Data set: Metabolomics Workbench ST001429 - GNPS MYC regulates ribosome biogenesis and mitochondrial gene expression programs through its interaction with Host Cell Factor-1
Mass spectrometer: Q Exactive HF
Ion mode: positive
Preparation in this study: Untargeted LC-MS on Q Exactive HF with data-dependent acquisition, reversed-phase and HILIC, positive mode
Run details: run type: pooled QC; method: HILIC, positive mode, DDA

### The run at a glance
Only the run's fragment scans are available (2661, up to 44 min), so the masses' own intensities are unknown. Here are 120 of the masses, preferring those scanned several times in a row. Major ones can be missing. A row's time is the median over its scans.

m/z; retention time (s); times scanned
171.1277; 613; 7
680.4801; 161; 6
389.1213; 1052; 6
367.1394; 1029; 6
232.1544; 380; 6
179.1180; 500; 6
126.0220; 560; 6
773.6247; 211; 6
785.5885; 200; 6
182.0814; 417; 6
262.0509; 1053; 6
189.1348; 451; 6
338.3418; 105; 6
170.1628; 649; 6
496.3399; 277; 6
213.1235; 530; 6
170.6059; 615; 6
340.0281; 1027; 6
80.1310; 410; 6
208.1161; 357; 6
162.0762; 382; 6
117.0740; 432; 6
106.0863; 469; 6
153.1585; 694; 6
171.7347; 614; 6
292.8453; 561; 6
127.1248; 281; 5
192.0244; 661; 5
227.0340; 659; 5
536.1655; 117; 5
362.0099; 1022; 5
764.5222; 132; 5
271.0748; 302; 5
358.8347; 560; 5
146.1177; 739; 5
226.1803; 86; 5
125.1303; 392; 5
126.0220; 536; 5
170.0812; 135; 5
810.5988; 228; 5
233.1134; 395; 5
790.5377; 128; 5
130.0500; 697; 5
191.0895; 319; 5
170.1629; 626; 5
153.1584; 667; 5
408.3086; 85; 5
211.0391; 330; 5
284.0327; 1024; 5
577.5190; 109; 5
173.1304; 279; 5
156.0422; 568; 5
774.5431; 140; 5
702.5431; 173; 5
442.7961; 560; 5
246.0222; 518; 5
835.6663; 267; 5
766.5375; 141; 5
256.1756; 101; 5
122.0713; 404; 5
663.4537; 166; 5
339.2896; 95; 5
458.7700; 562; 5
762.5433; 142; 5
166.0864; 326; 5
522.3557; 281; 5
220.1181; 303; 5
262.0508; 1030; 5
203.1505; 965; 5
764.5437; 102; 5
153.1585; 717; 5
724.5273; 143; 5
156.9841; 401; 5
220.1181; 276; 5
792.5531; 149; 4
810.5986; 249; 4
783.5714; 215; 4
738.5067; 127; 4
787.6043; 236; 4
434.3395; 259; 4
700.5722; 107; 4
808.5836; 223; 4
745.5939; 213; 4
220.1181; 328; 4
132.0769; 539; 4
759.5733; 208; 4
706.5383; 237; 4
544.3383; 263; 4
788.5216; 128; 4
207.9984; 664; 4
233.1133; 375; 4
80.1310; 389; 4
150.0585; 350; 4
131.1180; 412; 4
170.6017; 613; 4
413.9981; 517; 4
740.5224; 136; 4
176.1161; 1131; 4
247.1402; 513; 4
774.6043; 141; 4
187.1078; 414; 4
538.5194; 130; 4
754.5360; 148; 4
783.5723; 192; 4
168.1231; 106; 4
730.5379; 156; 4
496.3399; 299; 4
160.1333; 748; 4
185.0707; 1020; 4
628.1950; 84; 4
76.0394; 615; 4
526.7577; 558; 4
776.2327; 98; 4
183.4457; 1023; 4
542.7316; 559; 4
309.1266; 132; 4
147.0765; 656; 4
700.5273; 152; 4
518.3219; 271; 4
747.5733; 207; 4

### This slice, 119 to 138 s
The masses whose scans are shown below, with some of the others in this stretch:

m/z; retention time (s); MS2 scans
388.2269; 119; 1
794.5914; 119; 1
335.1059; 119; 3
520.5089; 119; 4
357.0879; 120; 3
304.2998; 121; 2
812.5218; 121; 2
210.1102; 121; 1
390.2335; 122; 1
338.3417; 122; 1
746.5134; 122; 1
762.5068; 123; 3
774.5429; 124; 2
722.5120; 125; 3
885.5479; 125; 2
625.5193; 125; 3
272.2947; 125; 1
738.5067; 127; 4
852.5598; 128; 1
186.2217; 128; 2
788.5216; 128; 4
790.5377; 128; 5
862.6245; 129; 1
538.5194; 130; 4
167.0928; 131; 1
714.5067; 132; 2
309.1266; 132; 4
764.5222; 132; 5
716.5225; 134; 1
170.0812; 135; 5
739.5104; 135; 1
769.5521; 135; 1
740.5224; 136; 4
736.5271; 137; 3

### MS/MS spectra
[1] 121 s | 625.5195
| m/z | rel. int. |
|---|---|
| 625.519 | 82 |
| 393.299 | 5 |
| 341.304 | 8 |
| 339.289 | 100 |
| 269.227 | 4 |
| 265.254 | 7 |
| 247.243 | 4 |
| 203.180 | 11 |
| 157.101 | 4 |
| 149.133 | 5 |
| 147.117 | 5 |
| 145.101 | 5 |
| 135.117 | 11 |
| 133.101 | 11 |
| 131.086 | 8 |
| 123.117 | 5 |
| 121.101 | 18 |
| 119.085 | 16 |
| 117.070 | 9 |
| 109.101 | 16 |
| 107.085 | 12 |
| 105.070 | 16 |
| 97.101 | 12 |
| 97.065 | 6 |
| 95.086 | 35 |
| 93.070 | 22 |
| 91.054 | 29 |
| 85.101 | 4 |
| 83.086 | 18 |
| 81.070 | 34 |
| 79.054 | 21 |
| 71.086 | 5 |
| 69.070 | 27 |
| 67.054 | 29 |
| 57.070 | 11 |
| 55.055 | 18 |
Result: Likely formula C41H70O5 ([M+H-H2O]+, ion C41H69O4+). Estimated probability 0.93. Class: Glycerolipids.
Peak formulas, by exact mass:
  55.055 C4H7+
  57.070 C4H9+
  67.054 C5H7+
  69.070 C5H9+
  71.086 C5H11+
  79.054 C6H7+
  81.070 C6H9+
  83.086 C6H11+
  85.101 C6H13+
  91.054 C7H7+
  93.070 C7H9+
  95.086 C7H11+
  97.065 C6H9O+
  97.101 C7H13+
  105.070 C8H9+
  107.085 C8H11+
  109.101 C8H13+
  117.070 C9H9+
  119.085 C9H11+
  121.101 C9H13+
  123.117 C9H15+
  131.086 C10H11+
  133.101 C10H13+
  135.117 C10H15+
  145.101 C11H13+
  147.117 C11H15+
  149.133 C11H17+
  157.101 C12H13+
  203.180 C15H23+
  269.227 C20H29+
  339.289 C21H39O3+
  393.299 C24H41O4+
  625.519 precursor

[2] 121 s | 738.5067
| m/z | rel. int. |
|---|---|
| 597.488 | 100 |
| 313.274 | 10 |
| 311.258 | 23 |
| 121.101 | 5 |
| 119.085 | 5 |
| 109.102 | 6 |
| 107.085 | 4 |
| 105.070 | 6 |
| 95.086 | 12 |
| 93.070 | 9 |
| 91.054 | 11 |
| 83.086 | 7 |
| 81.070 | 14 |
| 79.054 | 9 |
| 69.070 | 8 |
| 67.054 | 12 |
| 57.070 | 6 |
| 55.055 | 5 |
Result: PE 36:5, C41H72NO8P, [M+H]+; phosphatidylethanolamine by its class-specific fragments. Sum composition; the individual chains are not resolved.
Peak formulas, by exact mass:
  55.055 C4H7+
  57.070 C4H9+
  67.054 C5H7+
  69.070 C5H9+
  79.054 C6H7+
  81.070 C6H9+
  83.086 C6H11+
  91.054 C7H7+
  93.070 C7H9+
  95.086 C7H11+
  105.070 C8H9+
  107.085 C8H11+
  109.102 C8H13+
  119.085 C9H11+
  121.101 C9H13+
  311.258 C19H35O3+
  313.274 C19H37O3+
  597.488 C39H65O4+

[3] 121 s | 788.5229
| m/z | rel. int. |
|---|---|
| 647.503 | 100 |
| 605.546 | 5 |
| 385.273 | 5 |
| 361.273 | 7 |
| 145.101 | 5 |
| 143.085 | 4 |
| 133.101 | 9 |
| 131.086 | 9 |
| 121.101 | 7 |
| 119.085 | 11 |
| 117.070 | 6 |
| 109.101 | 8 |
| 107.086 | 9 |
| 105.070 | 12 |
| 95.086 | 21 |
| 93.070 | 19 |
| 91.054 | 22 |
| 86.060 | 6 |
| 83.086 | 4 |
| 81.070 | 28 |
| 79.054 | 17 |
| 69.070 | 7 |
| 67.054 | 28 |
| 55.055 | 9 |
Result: phosphatidylethanolamine; PE 40:8; C45H74NO8P; [M+H]+. Only the total of carbons and double bonds is known.
Peak formulas, by exact mass:
  55.055 C4H7+
  67.054 C5H7+
  69.070 C5H9+
  79.054 C6H7+
  81.070 C6H9+
  83.086 C6H11+
  86.060 C4H8NO+
  91.054 C7H7+
  93.070 C7H9+
  95.086 C7H11+
  105.070 C8H9+
  107.086 C8H11+
  109.101 C8H13+
  117.070 C9H9+
  119.085 C9H11+
  121.101 C9H13+
  131.086 C10H11+
  133.101 C10H13+
  143.085 C11H11+
  145.101 C11H13+
  361.273 C23H37O3+
  385.273 C25H37O3+
  647.503 C43H67O4+

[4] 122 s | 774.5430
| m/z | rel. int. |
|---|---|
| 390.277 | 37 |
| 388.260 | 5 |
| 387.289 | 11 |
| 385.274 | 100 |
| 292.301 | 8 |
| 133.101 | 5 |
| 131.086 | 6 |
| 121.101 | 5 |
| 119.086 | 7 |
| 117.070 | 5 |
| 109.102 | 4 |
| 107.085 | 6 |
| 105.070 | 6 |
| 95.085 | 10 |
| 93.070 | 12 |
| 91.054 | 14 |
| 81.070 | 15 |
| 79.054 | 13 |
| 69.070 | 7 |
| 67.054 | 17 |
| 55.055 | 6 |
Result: Ion formula C45H77NO7P+; adduct and structure open. Estimated probability 1.00. Class: Glycerophospholipids.
Peak formulas, by exact mass:
  55.055 C4H7+
  67.054 C5H7+
  69.070 C5H9+
  79.054 C6H7+
  81.070 C6H9+
  91.054 C7H7+
  93.070 C7H9+
  95.085 C7H11+
  105.070 C8H9+
  107.085 C8H11+
  109.102 C8H13+
  117.070 C9H9+
  119.086 C9H11+
  121.101 C9H13+
  131.086 C10H11+
  133.101 C10H13+
  292.301 C20H38N+
  385.274 C25H37O3+
  387.289 C25H39O3+
  388.260 C20H39NO4P+
  390.277 C20H41NO4P+

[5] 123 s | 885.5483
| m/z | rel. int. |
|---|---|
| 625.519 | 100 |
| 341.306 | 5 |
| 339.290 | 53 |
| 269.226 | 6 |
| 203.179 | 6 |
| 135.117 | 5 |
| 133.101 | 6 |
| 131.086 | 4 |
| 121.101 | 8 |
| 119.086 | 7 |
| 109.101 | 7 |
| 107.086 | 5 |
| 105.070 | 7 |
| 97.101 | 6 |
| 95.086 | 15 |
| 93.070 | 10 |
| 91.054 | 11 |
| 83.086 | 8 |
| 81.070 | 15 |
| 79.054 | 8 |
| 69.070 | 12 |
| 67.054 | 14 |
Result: Likely formula C47H81O13P ([M+H]+, ion C47H82O13P+). Estimated probability 0.99. Class: Glycerophospholipids.
Peak formulas, by exact mass:
  67.054 C5H7+
  69.070 C5H9+
  79.054 C6H7+
  81.070 C6H9+
  83.086 C6H11+
  91.054 C7H7+
  93.070 C7H9+
  95.086 C7H11+
  97.101 C7H13+
  105.070 C8H9+
  107.086 C8H11+
  109.101 C8H13+
  119.086 C9H11+
  121.101 C9H13+
  131.086 C10H11+
  133.101 C10H13+
  135.117 C10H15+
  203.179 C15H23+
  269.226 C20H29+
  339.290 C21H39O3+
  341.306 C21H41O3+
  625.519 C41H69O4+

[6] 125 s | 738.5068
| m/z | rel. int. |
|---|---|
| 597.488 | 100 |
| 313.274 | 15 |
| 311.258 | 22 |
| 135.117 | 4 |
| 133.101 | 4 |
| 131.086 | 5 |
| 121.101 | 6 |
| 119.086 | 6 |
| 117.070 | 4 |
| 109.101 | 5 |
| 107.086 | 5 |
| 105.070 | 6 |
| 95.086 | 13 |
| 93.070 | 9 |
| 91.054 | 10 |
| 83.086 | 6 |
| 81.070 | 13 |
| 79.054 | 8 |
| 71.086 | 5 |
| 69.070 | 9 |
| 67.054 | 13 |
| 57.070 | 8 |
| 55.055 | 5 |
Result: Level 3: PE 36:5 | C41H72NO8P | [M+H]+.
Peak formulas, by exact mass:
  55.055 C4H7+
  57.070 C4H9+
  67.054 C5H7+
  69.070 C5H9+
  71.086 C5H11+
  79.054 C6H7+
  81.070 C6H9+
  83.086 C6H11+
  91.054 C7H7+
  93.070 C7H9+
  95.086 C7H11+
  105.070 C8H9+
  107.086 C8H11+
  109.101 C8H13+
  117.070 C9H9+
  119.086 C9H11+
  121.101 C9H13+
  131.086 C10H11+
  133.101 C10H13+
  135.117 C10H15+
  311.258 C19H35O3+
  313.274 C19H37O3+
  597.488 C39H65O4+

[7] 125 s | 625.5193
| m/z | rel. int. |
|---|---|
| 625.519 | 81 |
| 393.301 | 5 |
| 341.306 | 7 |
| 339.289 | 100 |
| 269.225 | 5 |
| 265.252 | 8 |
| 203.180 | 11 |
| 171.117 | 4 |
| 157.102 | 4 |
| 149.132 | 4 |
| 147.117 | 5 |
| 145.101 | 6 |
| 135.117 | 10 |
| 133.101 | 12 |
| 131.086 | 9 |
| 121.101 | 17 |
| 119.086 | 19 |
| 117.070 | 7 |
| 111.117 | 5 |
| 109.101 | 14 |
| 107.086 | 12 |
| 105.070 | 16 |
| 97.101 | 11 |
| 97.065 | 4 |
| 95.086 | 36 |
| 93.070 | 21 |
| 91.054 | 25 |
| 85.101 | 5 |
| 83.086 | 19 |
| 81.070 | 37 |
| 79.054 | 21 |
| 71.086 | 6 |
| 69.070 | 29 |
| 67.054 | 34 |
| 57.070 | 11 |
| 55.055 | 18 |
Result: Ion formula C41H69O4+; adduct and structure open. Estimated probability 0.98. Class: Glycerolipids.
Peak formulas, by exact mass:
  55.055 C4H7+
  57.070 C4H9+
  67.054 C5H7+
  69.070 C5H9+
  71.086 C5H11+
  79.054 C6H7+
  81.070 C6H9+
  83.086 C6H11+
  85.101 C6H13+
  91.054 C7H7+
  93.070 C7H9+
  95.086 C7H11+
  97.065 C6H9O+
  97.101 C7H13+
  105.070 C8H9+
  107.086 C8H11+
  109.101 C8H13+
  111.117 C8H15+
  117.070 C9H9+
  119.086 C9H11+
  121.101 C9H13+
  131.086 C10H11+
  133.101 C10H13+
  135.117 C10H15+
  145.101 C11H13+
  147.117 C11H15+
  149.132 C11H17+
  157.102 C12H13+
  171.117 C13H15+
  203.180 C15H23+
  265.252 C18H33O+
  339.289 C21H39O3+
  341.306 C21H41O3+
  393.301 C24H41O4+
  625.519 precursor

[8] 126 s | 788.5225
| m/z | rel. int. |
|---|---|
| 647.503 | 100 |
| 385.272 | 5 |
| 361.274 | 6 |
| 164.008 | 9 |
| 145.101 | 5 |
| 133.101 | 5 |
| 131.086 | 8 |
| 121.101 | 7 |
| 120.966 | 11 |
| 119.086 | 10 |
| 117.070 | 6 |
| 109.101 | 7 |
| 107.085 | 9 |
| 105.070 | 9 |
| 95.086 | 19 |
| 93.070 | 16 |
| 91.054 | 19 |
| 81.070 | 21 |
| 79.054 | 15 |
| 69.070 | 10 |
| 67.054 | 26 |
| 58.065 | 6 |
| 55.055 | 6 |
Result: Level 3: PE 40:8 | C45H74NO8P | [M+H]+.
Peak formulas, by exact mass:
  55.055 C4H7+
  58.065 C3H8N+
  67.054 C5H7+
  69.070 C5H9+
  79.054 C6H7+
  81.070 C6H9+
  91.054 C7H7+
  93.070 C7H9+
  95.086 C7H11+
  105.070 C8H9+
  107.085 C8H11+
  109.101 C8H13+
  117.070 C9H9+
  119.086 C9H11+
  121.101 C9H13+
  131.086 C10H11+
  133.101 C10H13+
  145.101 C11H13+
  361.274 C23H37O3+
  385.272 C18H42O6P+
  647.503 C43H67O4+

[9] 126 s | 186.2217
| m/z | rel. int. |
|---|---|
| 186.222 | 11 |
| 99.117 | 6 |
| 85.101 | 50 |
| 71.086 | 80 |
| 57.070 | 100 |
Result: Ion formula C12H28N+; adduct and structure open. Estimated probability 1.00. Class: Organonitrogen compounds.
Peak formulas, by exact mass:
  57.070 C4H9+
  71.086 C5H11+
  85.101 C6H13+
  99.117 C7H15+ loss of C5H13N
  186.222 precursor

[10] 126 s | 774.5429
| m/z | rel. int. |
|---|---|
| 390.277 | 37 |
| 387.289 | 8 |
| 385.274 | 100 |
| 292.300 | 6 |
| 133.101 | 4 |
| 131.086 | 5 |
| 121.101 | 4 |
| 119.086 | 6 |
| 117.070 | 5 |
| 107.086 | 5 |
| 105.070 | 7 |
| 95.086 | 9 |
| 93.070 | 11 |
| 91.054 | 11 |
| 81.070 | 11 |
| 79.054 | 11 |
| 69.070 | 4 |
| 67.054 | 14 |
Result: Ion formula C45H77NO7P+; adduct and structure open. Estimated probability 1.00. Class: Glycerophospholipids.
Peak formulas, by exact mass:
  67.054 C5H7+
  69.070 C5H9+
  79.054 C6H7+
  81.070 C6H9+
  91.054 C7H7+
  93.070 C7H9+
  95.086 C7H11+
  105.070 C8H9+
  107.086 C8H11+
  117.070 C9H9+
  119.086 C9H11+
  121.101 C9H13+
  131.086 C10H11+
  133.101 C10H13+
  292.300 C20H38N+
  385.274 C25H37O3+
  387.289 C25H39O3+
  390.277 C20H41NO4P+

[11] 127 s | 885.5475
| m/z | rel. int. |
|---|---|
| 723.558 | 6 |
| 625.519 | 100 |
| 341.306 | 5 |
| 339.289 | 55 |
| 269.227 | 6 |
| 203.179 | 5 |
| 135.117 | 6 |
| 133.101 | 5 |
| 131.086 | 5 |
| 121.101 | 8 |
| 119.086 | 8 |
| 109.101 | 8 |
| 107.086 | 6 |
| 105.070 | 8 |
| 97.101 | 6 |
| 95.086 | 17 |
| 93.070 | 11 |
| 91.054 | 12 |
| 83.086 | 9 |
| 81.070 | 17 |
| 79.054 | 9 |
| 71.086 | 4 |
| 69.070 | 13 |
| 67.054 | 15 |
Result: Likely formula C47H81O13P ([M+H]+, ion C47H82O13P+). Estimated probability 0.99. Class: Glycerophospholipids.
Peak formulas, by exact mass:
  67.054 C5H7+
  69.070 C5H9+
  71.086 C5H11+
  79.054 C6H7+
  81.070 C6H9+
  83.086 C6H11+
  91.054 C7H7+
  93.070 C7H9+
  95.086 C7H11+
  97.101 C7H13+
  105.070 C8H9+
  107.086 C8H11+
  109.101 C8H13+
  119.086 C9H11+
  121.101 C9H13+
  131.086 C10H11+
  133.101 C10H13+
  135.117 C10H15+
  203.179 C15H23+
  269.227 C20H29+
  339.289 C21H39O3+
  341.306 C21H41O3+
  625.519 C41H69O4+
  723.558 C46H75O6+

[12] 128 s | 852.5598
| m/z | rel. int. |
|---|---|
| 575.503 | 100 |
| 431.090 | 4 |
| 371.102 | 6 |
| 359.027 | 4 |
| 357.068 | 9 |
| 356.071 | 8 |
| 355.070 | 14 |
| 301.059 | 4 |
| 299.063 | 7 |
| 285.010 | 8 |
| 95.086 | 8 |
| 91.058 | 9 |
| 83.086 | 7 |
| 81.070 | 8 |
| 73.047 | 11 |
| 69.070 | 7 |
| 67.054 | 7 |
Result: PI 34:2, C43H79O13P, [M+NH4]+; phosphatidylinositol by its class-specific fragments.
Peak formulas, by exact mass:
  67.054 C5H7+
  69.070 C5H9+
  81.070 C6H9+
  83.086 C6H11+
  95.086 C7H11+
  575.503 C37H67O4+

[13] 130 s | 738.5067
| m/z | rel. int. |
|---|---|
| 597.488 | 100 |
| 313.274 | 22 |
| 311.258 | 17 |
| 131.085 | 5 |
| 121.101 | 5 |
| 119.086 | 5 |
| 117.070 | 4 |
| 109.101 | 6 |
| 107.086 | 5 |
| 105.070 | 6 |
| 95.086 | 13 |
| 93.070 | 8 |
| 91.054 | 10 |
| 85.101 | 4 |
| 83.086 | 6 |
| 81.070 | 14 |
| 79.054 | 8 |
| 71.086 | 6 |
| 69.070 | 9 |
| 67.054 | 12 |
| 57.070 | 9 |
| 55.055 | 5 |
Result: [M+H]+ of PE 36:5, C41H72NO8P (rule-based lipid annotation).
Peak formulas, by exact mass:
  55.055 C4H7+
  57.070 C4H9+
  67.054 C5H7+
  69.070 C5H9+
  71.086 C5H11+
  79.054 C6H7+
  81.070 C6H9+
  83.086 C6H11+
  85.101 C6H13+
  91.054 C7H7+
  93.070 C7H9+
  95.086 C7H11+
  105.070 C8H9+
  107.086 C8H11+
  109.101 C8H13+
  117.070 C9H9+
  119.086 C9H11+
  121.101 C9H13+
  131.085 C10H11+
  311.258 C19H35O3+
  313.274 C19H37O3+
  597.488 C39H65O4+

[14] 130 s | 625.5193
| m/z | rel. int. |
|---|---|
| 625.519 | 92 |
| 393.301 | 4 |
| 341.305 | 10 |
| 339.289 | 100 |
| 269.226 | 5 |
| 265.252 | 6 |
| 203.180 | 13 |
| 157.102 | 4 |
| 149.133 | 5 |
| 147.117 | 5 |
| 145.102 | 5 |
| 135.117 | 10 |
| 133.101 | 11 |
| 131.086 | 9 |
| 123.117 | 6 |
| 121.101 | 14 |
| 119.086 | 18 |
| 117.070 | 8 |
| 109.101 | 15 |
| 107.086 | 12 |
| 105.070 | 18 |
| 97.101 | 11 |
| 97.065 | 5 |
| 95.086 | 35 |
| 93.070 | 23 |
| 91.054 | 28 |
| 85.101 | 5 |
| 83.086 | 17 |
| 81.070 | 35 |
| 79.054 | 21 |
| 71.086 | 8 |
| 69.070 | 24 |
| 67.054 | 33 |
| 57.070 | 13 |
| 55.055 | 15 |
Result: Ion formula C41H69O4+; adduct and structure open. Estimated probability 0.98. Class: Glycerolipids.
Peak formulas, by exact mass:
  55.055 C4H7+
  57.070 C4H9+
  67.054 C5H7+
  69.070 C5H9+
  71.086 C5H11+
  79.054 C6H7+
  81.070 C6H9+
  83.086 C6H11+
  85.101 C6H13+
  91.054 C7H7+
  93.070 C7H9+
  95.086 C7H11+
  97.065 C6H9O+
  97.101 C7H13+
  105.070 C8H9+
  107.086 C8H11+
  109.101 C8H13+
  117.070 C9H9+
  119.086 C9H11+
  121.101 C9H13+
  123.117 C9H15+
  131.086 C10H11+
  133.101 C10H13+
  135.117 C10H15+
  145.102 C11H13+
  147.117 C11H15+
  149.133 C11H17+
  157.102 C12H13+
  203.180 C15H23+
  265.252 C18H33O+
  269.226 C20H29+
  339.289 C21H39O3+
  341.305 C21H41O3+
  393.301 C24H41O4+
  625.519 precursor

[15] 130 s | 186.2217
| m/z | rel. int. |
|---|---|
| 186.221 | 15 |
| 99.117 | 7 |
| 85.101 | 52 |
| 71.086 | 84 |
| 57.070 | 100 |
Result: Ion formula C12H28N+; adduct and structure open. Estimated probability 1.00. Class: Organonitrogen compounds.
Peak formulas, by exact mass:
  57.070 C4H9+
  71.086 C5H11+
  85.101 C6H13+
  99.117 C7H15+ loss of C5H13N
  186.221 precursor

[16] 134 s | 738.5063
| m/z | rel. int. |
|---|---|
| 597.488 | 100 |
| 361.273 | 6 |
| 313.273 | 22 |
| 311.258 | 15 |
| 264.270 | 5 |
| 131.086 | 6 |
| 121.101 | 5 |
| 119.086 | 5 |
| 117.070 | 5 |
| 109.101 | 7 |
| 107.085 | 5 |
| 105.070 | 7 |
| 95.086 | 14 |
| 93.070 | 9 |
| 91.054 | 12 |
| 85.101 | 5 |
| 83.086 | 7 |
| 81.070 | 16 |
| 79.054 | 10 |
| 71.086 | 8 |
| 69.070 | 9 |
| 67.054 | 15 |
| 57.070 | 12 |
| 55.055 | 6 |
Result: Level 3: PE 36:5 | C41H72NO8P | [M+H]+.
Peak formulas, by exact mass:
  55.055 C4H7+
  57.070 C4H9+
  67.054 C5H7+
  69.070 C5H9+
  71.086 C5H11+
  79.054 C6H7+
  81.070 C6H9+
  83.086 C6H11+
  85.101 C6H13+
  91.054 C7H7+
  93.070 C7H9+
  95.086 C7H11+
  105.070 C8H9+
  107.085 C8H11+
  109.101 C8H13+
  117.070 C9H9+
  119.086 C9H11+
  121.101 C9H13+
  131.086 C10H11+
  264.270 C18H34N+
  311.258 C19H35O3+
  313.273 C19H37O3+
  597.488 C39H65O4+

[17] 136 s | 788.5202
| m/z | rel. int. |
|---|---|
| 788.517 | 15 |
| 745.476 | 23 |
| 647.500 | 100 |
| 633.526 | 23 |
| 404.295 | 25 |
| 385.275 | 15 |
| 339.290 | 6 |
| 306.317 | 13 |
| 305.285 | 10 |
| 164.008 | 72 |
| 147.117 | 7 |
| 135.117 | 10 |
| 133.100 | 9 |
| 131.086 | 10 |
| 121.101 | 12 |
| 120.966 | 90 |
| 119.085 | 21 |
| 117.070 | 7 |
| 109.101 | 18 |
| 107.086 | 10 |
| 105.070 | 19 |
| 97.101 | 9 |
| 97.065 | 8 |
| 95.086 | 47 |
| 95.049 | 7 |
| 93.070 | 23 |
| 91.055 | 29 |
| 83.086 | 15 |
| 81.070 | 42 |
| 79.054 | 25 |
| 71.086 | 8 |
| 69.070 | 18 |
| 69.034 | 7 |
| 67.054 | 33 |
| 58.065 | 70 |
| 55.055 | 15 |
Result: Level 3: PE 40:8 | C45H74NO8P | [M+H]+.
Peak formulas, by exact mass:
  55.055 C4H7+
  58.065 C3H8N+
  67.054 C5H7+
  69.034 C4H5O+
  69.070 C5H9+
  71.086 C5H11+
  79.054 C6H7+
  81.070 C6H9+
  83.086 C6H11+
  91.055 C7H7+
  93.070 C7H9+
  95.049 C6H7O+
  95.086 C7H11+
  97.065 C6H9O+
  97.101 C7H13+
  105.070 C8H9+
  107.086 C8H11+
  109.101 C8H13+
  117.070 C9H9+
  119.085 C9H11+
  121.101 C9H13+
  131.086 C10H11+
  133.100 C10H13+
  135.117 C10H15+
  147.117 C11H15+
  305.285 C21H37O+
  306.317 C21H40N+
  339.290 C21H39O3+
  385.275 C25H37O3+
  404.295 C28H38NO+
  633.526 C43H69O3+
  788.517 precursor

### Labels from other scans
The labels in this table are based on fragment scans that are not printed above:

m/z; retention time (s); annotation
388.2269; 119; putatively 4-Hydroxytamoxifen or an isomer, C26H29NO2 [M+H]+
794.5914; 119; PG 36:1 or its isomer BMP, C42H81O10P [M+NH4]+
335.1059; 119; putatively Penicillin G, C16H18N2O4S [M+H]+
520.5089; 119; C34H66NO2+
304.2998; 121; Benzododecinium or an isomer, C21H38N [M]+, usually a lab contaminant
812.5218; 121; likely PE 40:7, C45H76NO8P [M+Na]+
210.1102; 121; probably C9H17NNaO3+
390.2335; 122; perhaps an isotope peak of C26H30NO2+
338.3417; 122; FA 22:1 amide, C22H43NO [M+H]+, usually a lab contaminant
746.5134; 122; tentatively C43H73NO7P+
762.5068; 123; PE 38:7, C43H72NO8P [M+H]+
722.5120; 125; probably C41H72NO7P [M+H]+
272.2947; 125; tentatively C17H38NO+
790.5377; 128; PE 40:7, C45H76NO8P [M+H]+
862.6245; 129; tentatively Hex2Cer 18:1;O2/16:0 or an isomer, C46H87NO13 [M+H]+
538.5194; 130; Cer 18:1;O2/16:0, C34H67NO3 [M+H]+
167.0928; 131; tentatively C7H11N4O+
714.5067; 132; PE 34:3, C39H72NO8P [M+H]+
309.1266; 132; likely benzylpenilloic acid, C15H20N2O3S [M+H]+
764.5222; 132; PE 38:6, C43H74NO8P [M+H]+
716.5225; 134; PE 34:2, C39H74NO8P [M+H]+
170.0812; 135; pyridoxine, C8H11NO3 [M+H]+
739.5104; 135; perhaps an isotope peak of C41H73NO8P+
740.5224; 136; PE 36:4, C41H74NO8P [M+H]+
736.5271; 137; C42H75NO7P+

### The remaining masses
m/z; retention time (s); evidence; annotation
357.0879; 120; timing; probably [M+Na]+ of the molecule that gives 335.1059 (putatively Penicillin G)
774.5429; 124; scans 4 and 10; C45H77NO7P+
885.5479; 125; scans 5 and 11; probably C47H81O13P [M+H]+
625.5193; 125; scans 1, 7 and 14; probably C41H70O5 [M+H-H2O]+
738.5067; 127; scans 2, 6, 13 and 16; PE 36:5, C41H72NO8P [M+H]+
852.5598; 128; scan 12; PI 34:2, C43H79O13P [M+NH4]+
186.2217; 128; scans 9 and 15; C12H28N+
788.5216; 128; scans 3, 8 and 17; PE 40:8, C45H74NO8P [M+H]+
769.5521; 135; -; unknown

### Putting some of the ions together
- At 119 s, 2 masses probably come from one molecule, putatively Penicillin G (C16H18N2O4S): 335.1059 [M+H]+ and 357.0879 [M+Na]+.